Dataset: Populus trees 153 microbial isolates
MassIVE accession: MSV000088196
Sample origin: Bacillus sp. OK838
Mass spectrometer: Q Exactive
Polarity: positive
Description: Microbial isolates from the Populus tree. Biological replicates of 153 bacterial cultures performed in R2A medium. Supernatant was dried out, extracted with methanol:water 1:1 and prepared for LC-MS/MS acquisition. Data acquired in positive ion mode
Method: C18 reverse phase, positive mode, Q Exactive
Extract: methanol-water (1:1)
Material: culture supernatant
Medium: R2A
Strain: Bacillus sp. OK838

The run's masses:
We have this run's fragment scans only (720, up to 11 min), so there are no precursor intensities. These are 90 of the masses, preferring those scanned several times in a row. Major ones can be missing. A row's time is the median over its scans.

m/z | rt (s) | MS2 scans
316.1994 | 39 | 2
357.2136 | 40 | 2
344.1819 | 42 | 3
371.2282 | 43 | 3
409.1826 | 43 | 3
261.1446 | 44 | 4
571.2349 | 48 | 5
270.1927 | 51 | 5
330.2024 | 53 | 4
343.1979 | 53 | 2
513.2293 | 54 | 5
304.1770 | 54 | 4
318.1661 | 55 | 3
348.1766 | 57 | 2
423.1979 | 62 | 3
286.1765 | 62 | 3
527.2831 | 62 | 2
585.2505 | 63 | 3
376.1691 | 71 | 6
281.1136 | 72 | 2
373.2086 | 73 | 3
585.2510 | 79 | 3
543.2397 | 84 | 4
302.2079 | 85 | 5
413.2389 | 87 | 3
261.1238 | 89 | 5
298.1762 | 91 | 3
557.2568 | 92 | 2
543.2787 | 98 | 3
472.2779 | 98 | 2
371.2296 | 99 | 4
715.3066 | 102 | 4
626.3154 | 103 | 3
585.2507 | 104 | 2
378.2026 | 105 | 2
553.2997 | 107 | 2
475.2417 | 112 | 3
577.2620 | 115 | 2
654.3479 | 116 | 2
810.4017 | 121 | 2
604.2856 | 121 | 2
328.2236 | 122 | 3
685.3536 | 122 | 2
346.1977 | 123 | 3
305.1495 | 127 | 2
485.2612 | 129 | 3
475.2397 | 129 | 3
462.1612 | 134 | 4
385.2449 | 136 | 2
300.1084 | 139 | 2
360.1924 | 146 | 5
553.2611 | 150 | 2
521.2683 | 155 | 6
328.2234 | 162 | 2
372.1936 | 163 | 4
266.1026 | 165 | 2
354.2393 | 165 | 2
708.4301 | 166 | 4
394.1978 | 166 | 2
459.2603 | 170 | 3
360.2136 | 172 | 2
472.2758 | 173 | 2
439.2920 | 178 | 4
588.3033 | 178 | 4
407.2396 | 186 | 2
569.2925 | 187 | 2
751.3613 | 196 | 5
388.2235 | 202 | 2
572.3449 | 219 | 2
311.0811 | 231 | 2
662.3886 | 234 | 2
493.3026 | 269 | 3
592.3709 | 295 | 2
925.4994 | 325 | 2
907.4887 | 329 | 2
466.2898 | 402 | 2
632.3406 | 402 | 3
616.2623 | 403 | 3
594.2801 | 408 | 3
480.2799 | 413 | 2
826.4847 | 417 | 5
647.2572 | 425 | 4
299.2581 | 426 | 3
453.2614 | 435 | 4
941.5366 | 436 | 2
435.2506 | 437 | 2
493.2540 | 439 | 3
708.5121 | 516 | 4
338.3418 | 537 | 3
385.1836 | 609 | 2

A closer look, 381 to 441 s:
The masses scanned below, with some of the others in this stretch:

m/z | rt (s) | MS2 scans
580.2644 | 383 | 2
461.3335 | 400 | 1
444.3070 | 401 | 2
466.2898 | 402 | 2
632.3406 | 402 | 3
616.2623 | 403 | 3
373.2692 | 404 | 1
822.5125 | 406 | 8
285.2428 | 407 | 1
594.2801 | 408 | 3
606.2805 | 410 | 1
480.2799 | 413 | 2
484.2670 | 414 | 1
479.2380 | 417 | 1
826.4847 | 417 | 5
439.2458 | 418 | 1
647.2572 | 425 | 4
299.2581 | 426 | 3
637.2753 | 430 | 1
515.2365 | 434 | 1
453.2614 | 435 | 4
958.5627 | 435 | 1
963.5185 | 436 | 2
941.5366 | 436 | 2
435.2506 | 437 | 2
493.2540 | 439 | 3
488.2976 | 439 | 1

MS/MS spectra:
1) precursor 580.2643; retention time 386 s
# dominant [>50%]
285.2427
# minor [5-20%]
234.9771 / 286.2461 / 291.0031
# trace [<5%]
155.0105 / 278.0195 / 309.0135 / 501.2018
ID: Ion formula C22H48NO12P2+; adduct and structure open.
Peak formulas, by exact mass: m/z 155.0105 C3H8O5P+; m/z 234.9771 C3H9O8P2+; m/z 285.2427 C17H33O3+; m/z 291.0031 C6H13O9P2+; m/z 309.0135 C6H15O10P2+

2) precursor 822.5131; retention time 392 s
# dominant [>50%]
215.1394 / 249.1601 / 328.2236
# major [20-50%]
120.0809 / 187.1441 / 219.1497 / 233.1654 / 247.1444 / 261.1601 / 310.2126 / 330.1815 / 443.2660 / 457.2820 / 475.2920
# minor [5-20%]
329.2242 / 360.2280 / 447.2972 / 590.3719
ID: Likely formula C44H67N7O8 ([M+H]+, ion C44H68N7O8+). Class: Carboxylic acids and derivatives.
Peak formulas, by exact mass: m/z 120.0809 C8H10N+; m/z 187.1441 C9H19N2O2+; m/z 215.1394 C10H19N2O3+; m/z 219.1497 C13H19N2O+; m/z 233.1654 C14H21N2O+; m/z 247.1444 C14H19N2O2+; m/z 249.1601 C14H21N2O2+; m/z 261.1601 C15H21N2O2+; m/z 310.2126 C16H28N3O3+; m/z 330.1815 C18H24N3O3+; m/z 360.2280 C20H30N3O3+; m/z 457.2820 C25H37N4O4+; m/z 475.2920 C25H39N4O5+

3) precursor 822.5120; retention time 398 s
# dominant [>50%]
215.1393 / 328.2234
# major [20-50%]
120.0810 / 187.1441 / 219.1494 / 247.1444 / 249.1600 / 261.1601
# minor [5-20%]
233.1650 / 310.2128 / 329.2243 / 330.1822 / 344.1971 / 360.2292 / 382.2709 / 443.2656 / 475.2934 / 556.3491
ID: Likely formula C44H67N7O8 ([M+H]+, ion C44H68N7O8+).
Peak formulas, by exact mass: m/z 120.0810 C8H10N+; m/z 187.1441 C9H19N2O2+; m/z 215.1393 C10H19N2O3+; m/z 219.1494 C13H19N2O+; m/z 233.1650 C14H21N2O+; m/z 247.1444 C14H19N2O2+; m/z 249.1600 C14H21N2O2+; m/z 261.1601 C15H21N2O2+; m/z 310.2128 C16H28N3O3+; m/z 330.1822 C18H24N3O3+; m/z 344.1971 C19H26N3O3+; m/z 360.2292 C20H30N3O3+; m/z 556.3491 C30H46N5O5+

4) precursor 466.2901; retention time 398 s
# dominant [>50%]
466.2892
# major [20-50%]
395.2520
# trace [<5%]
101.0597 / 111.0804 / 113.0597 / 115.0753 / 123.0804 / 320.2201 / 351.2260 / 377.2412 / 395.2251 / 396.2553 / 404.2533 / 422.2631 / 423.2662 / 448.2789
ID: Likely formula C22H41N3O6 ([M+Na]+, ion C22H41N3NaO6+). Class: Carboxylic acids and derivatives. Another ion of the same compound would help confirm this.
Peak formulas, by exact mass: m/z 113.0597 C6H9O2+; m/z 123.0804 C8H11O+; m/z 351.2260 C17H32N2NaO4+ (loss of C5H9NO2); m/z 377.2412 C19H34N2NaO4+ (loss of C3H7NO2); m/z 395.2520 C19H36N2NaO5+ (loss of C3H5NO); m/z 422.2631 C20H37N3NaO5+ (loss of C2H4O); m/z 448.2789 C22H39N3NaO5+ (loss of H2O); m/z 466.2892 C22H41N3NaO6+ (precursor)

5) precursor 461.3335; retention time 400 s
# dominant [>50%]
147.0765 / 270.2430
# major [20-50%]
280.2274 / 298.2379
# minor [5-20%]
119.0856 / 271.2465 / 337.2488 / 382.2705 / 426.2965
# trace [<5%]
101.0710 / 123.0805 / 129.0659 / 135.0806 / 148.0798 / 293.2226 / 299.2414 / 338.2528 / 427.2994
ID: Elutes with scan 4, and the two masses fit one molecule, C22H41N3O6, as [M+Na]+ there and [M+NH4]+ here. So this ion is probably C22H45N4O6+.
Peak formulas, by exact mass: m/z 101.0710 C4H9N2O+; m/z 119.0856 C9H11+; m/z 129.0659 C5H9N2O2+; m/z 147.0765 C5H11N2O3+; m/z 270.2430 C16H32NO2+ (loss of C6H13N3O4); m/z 280.2274 C17H30NO2+ (loss of C5H15N3O4); m/z 298.2379 C17H32NO3+ (loss of C5H13N3O3); m/z 337.2488 C19H33N2O3+; m/z 382.2705 C20H36N3O4+; m/z 426.2965 C22H40N3O5+ (loss of H2O + NH3)

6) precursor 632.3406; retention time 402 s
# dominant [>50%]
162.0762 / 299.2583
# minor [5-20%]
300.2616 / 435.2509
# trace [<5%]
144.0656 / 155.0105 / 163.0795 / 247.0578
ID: Likely formula C27H54NO13P ([M+H]+, ion C27H55NO13P+).
Peak formulas, by exact mass: m/z 162.0762 C6H12NO4+; m/z 299.2583 C18H35O3+; m/z 435.2509 C21H40O7P+ (loss of C6H15NO6)

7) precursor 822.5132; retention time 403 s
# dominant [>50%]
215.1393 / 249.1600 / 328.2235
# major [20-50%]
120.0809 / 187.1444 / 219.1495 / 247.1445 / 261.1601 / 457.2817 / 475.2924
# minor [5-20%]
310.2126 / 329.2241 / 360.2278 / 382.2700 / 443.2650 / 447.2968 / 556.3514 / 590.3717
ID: Likely formula C44H67N7O8 ([M+H]+, ion C44H68N7O8+). Class: Carboxylic acids and derivatives.
Peak formulas, by exact mass: m/z 120.0809 C8H10N+; m/z 187.1444 C9H19N2O2+; m/z 215.1393 C10H19N2O3+; m/z 219.1495 C13H19N2O+; m/z 247.1445 C14H19N2O2+; m/z 249.1600 C14H21N2O2+; m/z 261.1601 C15H21N2O2+; m/z 310.2126 C16H28N3O3+; m/z 360.2278 C20H30N3O3+; m/z 382.2700 C20H36N3O4+; m/z 475.2924 C25H39N4O5+; m/z 590.3717 C34H48N5O4+

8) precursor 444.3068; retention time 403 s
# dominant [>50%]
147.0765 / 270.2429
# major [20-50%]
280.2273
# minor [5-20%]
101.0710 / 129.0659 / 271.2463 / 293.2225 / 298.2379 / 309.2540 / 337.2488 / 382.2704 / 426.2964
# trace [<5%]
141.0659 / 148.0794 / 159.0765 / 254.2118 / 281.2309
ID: Elutes with scan 4, and the two masses fit one molecule, C22H41N3O6, as [M+Na]+ there and [M+H]+ here. So this ion is probably C22H42N3O6+.
Peak formulas, by exact mass: m/z 101.0710 C4H9N2O+; m/z 129.0659 C5H9N2O2+; m/z 147.0765 C5H11N2O3+; m/z 270.2429 C16H32NO2+ (loss of C6H10N2O4); m/z 280.2273 C17H30NO2+ (loss of C5H12N2O4); m/z 293.2225 C17H29N2O2+ (loss of C5H13NO4); m/z 298.2379 C17H32NO3+ (loss of C5H10N2O3); m/z 309.2540 C18H33N2O2+ (loss of C4H9NO4); m/z 337.2488 C19H33N2O3+ (loss of C3H9NO3); m/z 382.2704 C20H36N3O4+ (loss of C2H6O2); m/z 426.2964 C22H40N3O5+ (loss of H2O)

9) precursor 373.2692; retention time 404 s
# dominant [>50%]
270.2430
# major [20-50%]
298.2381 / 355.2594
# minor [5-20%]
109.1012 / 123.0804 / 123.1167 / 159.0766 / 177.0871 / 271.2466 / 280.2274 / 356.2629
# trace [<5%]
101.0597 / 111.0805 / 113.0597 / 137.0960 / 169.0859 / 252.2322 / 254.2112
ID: Likely formula C19H36N2O5 ([M+H]+, ion C19H37N2O5+).
Peak formulas, by exact mass: m/z 109.1012 C8H13+; m/z 113.0597 C6H9O2+; m/z 123.0804 C8H11O+; m/z 123.1167 C9H15+; m/z 159.0766 C6H11N2O3+; m/z 169.0859 C9H13O3+; m/z 177.0871 C6H13N2O4+ (loss of C13H24O); m/z 254.2112 C15H28NO2+ (loss of C4H9NO3); m/z 270.2430 C16H32NO2+ (loss of C3H5NO3); m/z 280.2274 C17H30NO2+ (loss of C2H7NO3); m/z 298.2381 C17H32NO3+ (loss of C2H5NO2); m/z 355.2594 C19H35N2O4+ (loss of H2O)

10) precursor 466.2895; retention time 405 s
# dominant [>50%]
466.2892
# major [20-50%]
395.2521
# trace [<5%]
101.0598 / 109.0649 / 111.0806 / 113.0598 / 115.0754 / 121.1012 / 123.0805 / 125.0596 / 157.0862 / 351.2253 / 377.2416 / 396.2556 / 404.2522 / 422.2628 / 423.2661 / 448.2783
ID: Likely formula C22H41N3O6 ([M+Na]+, ion C22H41N3NaO6+). Another ion of the same compound would help confirm this.
Peak formulas, by exact mass: m/z 101.0598 C5H9O2+; m/z 111.0806 C7H11O+; m/z 113.0598 C6H9O2+; m/z 115.0754 C6H11O2+; m/z 123.0805 C8H11O+; m/z 351.2253 C17H32N2NaO4+ (loss of C5H9NO2); m/z 395.2521 C19H36N2NaO5+ (loss of C3H5NO); m/z 404.2522 C20H35N3NaO4+ (loss of C2H6O2); m/z 422.2628 C20H37N3NaO5+ (loss of C2H4O); m/z 448.2783 C22H39N3NaO5+ (loss of H2O); m/z 466.2892 C22H41N3NaO6+ (precursor)

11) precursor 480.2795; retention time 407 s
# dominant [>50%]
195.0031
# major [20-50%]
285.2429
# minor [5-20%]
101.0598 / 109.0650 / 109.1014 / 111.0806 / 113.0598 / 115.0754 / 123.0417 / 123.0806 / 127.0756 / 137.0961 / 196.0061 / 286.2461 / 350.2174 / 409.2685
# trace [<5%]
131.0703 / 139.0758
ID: Fragments with one fitting formula: 137.0961 C9H13O+, 127.0756 C7H11O2+, 123.0806 C8H11O+, 115.0754 C6H11O2+, 113.0598 C6H9O2+, 111.0806 C7H11O+, 109.1014 C8H13+, 109.0650 C7H9O+, 101.0598 C5H9O2+.

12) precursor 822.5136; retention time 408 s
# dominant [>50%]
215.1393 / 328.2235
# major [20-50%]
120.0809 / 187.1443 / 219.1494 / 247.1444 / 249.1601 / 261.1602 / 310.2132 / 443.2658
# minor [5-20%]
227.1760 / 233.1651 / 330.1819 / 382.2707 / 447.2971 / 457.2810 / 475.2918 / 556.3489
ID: Likely formula C44H67N7O8 ([M+H]+, ion C44H68N7O8+).
Peak formulas, by exact mass: m/z 120.0809 C8H10N+; m/z 187.1443 C9H19N2O2+; m/z 215.1393 C10H19N2O3+; m/z 219.1494 C13H19N2O+; m/z 227.1760 C12H23N2O2+; m/z 233.1651 C14H21N2O+; m/z 247.1444 C14H19N2O2+; m/z 249.1601 C14H21N2O2+; m/z 261.1602 C15H21N2O2+; m/z 310.2132 C16H28N3O3+; m/z 330.1819 C18H24N3O3+; m/z 475.2918 C25H39N4O5+; m/z 556.3489 C30H46N5O5+

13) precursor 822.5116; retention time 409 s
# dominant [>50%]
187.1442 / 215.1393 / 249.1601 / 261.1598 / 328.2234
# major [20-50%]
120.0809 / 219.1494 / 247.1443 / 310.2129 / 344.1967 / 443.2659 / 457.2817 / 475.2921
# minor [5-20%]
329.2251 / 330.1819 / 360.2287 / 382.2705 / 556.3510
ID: Likely formula C44H67N7O8 ([M+H]+, ion C44H68N7O8+).
Peak formulas, by exact mass: m/z 120.0809 C8H10N+; m/z 187.1442 C9H19N2O2+; m/z 215.1393 C10H19N2O3+; m/z 219.1494 C13H19N2O+; m/z 247.1443 C14H19N2O2+; m/z 249.1601 C14H21N2O2+; m/z 261.1598 C15H21N2O2+; m/z 310.2129 C16H28N3O3+; m/z 330.1819 C18H24N3O3+; m/z 344.1967 C19H26N3O3+; m/z 360.2287 C20H30N3O3+; m/z 475.2921 C25H39N4O5+; m/z 556.3510 C30H46N5O5+

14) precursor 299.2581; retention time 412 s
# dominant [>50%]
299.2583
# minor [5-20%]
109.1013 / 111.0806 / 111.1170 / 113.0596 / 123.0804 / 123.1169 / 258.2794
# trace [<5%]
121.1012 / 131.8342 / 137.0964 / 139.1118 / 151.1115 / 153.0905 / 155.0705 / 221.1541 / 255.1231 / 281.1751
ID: Likely formula C18H34O3 ([M+H]+, ion C18H35O3+).
Peak formulas, by exact mass: m/z 109.1013 C8H13+ (loss of C10H22O3); m/z 111.0806 C7H11O+ (loss of C11H24O2); m/z 111.1170 C8H15+ (loss of C10H20O3); m/z 113.0596 C6H9O2+ (loss of C12H26O); m/z 121.1012 C9H13+; m/z 123.0804 C8H11O+; m/z 123.1169 C9H15+ (loss of C9H20O3); m/z 137.0964 C9H13O+; m/z 139.1118 C9H15O+ (loss of C9H20O2); m/z 151.1115 C10H15O+; m/z 153.0905 C9H13O2+; m/z 299.2583 C18H35O3+ (precursor)

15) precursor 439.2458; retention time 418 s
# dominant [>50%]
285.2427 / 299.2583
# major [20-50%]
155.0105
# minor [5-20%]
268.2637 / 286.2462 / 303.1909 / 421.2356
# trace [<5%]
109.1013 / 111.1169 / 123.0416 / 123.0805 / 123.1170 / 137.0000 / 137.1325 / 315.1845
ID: Ion formula probably C20H40O8P+.
Peak formulas, by exact mass: m/z 111.1169 C8H15+; m/z 155.0105 C3H8O5P+; m/z 285.2427 C17H33O3+ (loss of C3H7O5P); m/z 299.2583 C18H35O3+ (loss of C2H5O5P); m/z 421.2356 C20H38O7P+ (loss of H2O)

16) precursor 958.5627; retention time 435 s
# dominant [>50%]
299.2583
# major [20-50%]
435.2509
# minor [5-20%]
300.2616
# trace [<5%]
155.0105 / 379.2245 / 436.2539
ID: Ion formula probably C42H90NO18P2+. Another ion of the same compound would help confirm this.
Peak formulas, by exact mass: m/z 299.2583 C18H35O3+; m/z 435.2509 C21H40O7P+

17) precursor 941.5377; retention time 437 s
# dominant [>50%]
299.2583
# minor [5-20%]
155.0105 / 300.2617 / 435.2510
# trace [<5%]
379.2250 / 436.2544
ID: Ion formula probably C42H87O18P2+. Another ion of the same compound would help confirm this.
Peak formulas, by exact mass: m/z 155.0105 C3H8O5P+; m/z 299.2583 C18H35O3+; m/z 435.2510 C21H40O7P+

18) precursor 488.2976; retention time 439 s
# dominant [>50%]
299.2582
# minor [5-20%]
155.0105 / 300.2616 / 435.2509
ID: Probably LPG 15:0, C21H43O9P, as [M+NH4]+.
Peak formulas, by exact mass: m/z 155.0105 C3H8O5P+; m/z 299.2582 C18H35O3+; m/z 435.2509 C21H40O7P+ (loss of 2 H2O + NH3)

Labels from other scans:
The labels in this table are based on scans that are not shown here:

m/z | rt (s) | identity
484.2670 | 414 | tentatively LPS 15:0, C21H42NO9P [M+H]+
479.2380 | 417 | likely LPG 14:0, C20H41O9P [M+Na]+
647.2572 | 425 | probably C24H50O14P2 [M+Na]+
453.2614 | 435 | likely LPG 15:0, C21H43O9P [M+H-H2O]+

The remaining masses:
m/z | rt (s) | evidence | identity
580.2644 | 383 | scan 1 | C22H48NO12P2+
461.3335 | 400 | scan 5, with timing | probably [M+NH4]+ of the molecule that gives 444.3070 (C22H41N3O6)
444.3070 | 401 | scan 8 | probably C22H41N3O6 [M+H]+
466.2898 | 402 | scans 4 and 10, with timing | probably [M+Na]+ of the molecule that gives 444.3070 (C22H41N3O6)
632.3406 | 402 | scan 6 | probably C27H54NO13P [M+H]+
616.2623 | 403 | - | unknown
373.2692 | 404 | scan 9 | probably C19H36N2O5 [M+H]+
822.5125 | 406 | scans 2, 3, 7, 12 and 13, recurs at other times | probably C44H67N7O8 [M+H]+ (perhaps background, or a peak's tail)
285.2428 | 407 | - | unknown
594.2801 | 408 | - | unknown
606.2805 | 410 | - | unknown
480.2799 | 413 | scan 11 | unknown
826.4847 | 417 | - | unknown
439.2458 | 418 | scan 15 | tentatively C20H40O8P+
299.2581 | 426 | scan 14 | probably C18H34O3 [M+H]+
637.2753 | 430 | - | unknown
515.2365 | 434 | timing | probably [M+2Na-H]+ of the molecule that gives 488.2976 (likely LPG 15:0)
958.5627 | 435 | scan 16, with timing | probably [2M+NH4]+ of the molecule that gives 488.2976 (likely LPG 15:0)
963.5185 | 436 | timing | probably [2M+Na]+ of the molecule that gives 488.2976 (likely LPG 15:0)
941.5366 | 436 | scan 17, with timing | probably [2M+H]+ of the molecule that gives 488.2976 (likely LPG 15:0)
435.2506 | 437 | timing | probably [M+H-2H2O]+ of the molecule that gives 488.2976 (likely LPG 15:0)
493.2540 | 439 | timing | probably [M+Na]+ of the molecule that gives 488.2976 (likely LPG 15:0)
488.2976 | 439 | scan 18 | likely LPG 15:0, C21H43O9P [M+NH4]+

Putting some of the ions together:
- At 401 s, 3 masses probably come from one molecule, C22H41N3O6: 444.3070 [M+H]+, 466.2898 [M+Na]+ and 461.3335 [M+NH4]+.
- At 439 s, 7 masses probably come from one molecule, likely LPG 15:0 (C21H43O9P): 488.2976 [M+NH4]+, 493.2540 [M+Na]+, 435.2506 [M+H-2H2O]+, 515.2365 [M+2Na-H]+, 941.5366 [2M+H]+, 963.5185 [2M+Na]+ and 958.5627 [2M+NH4]+.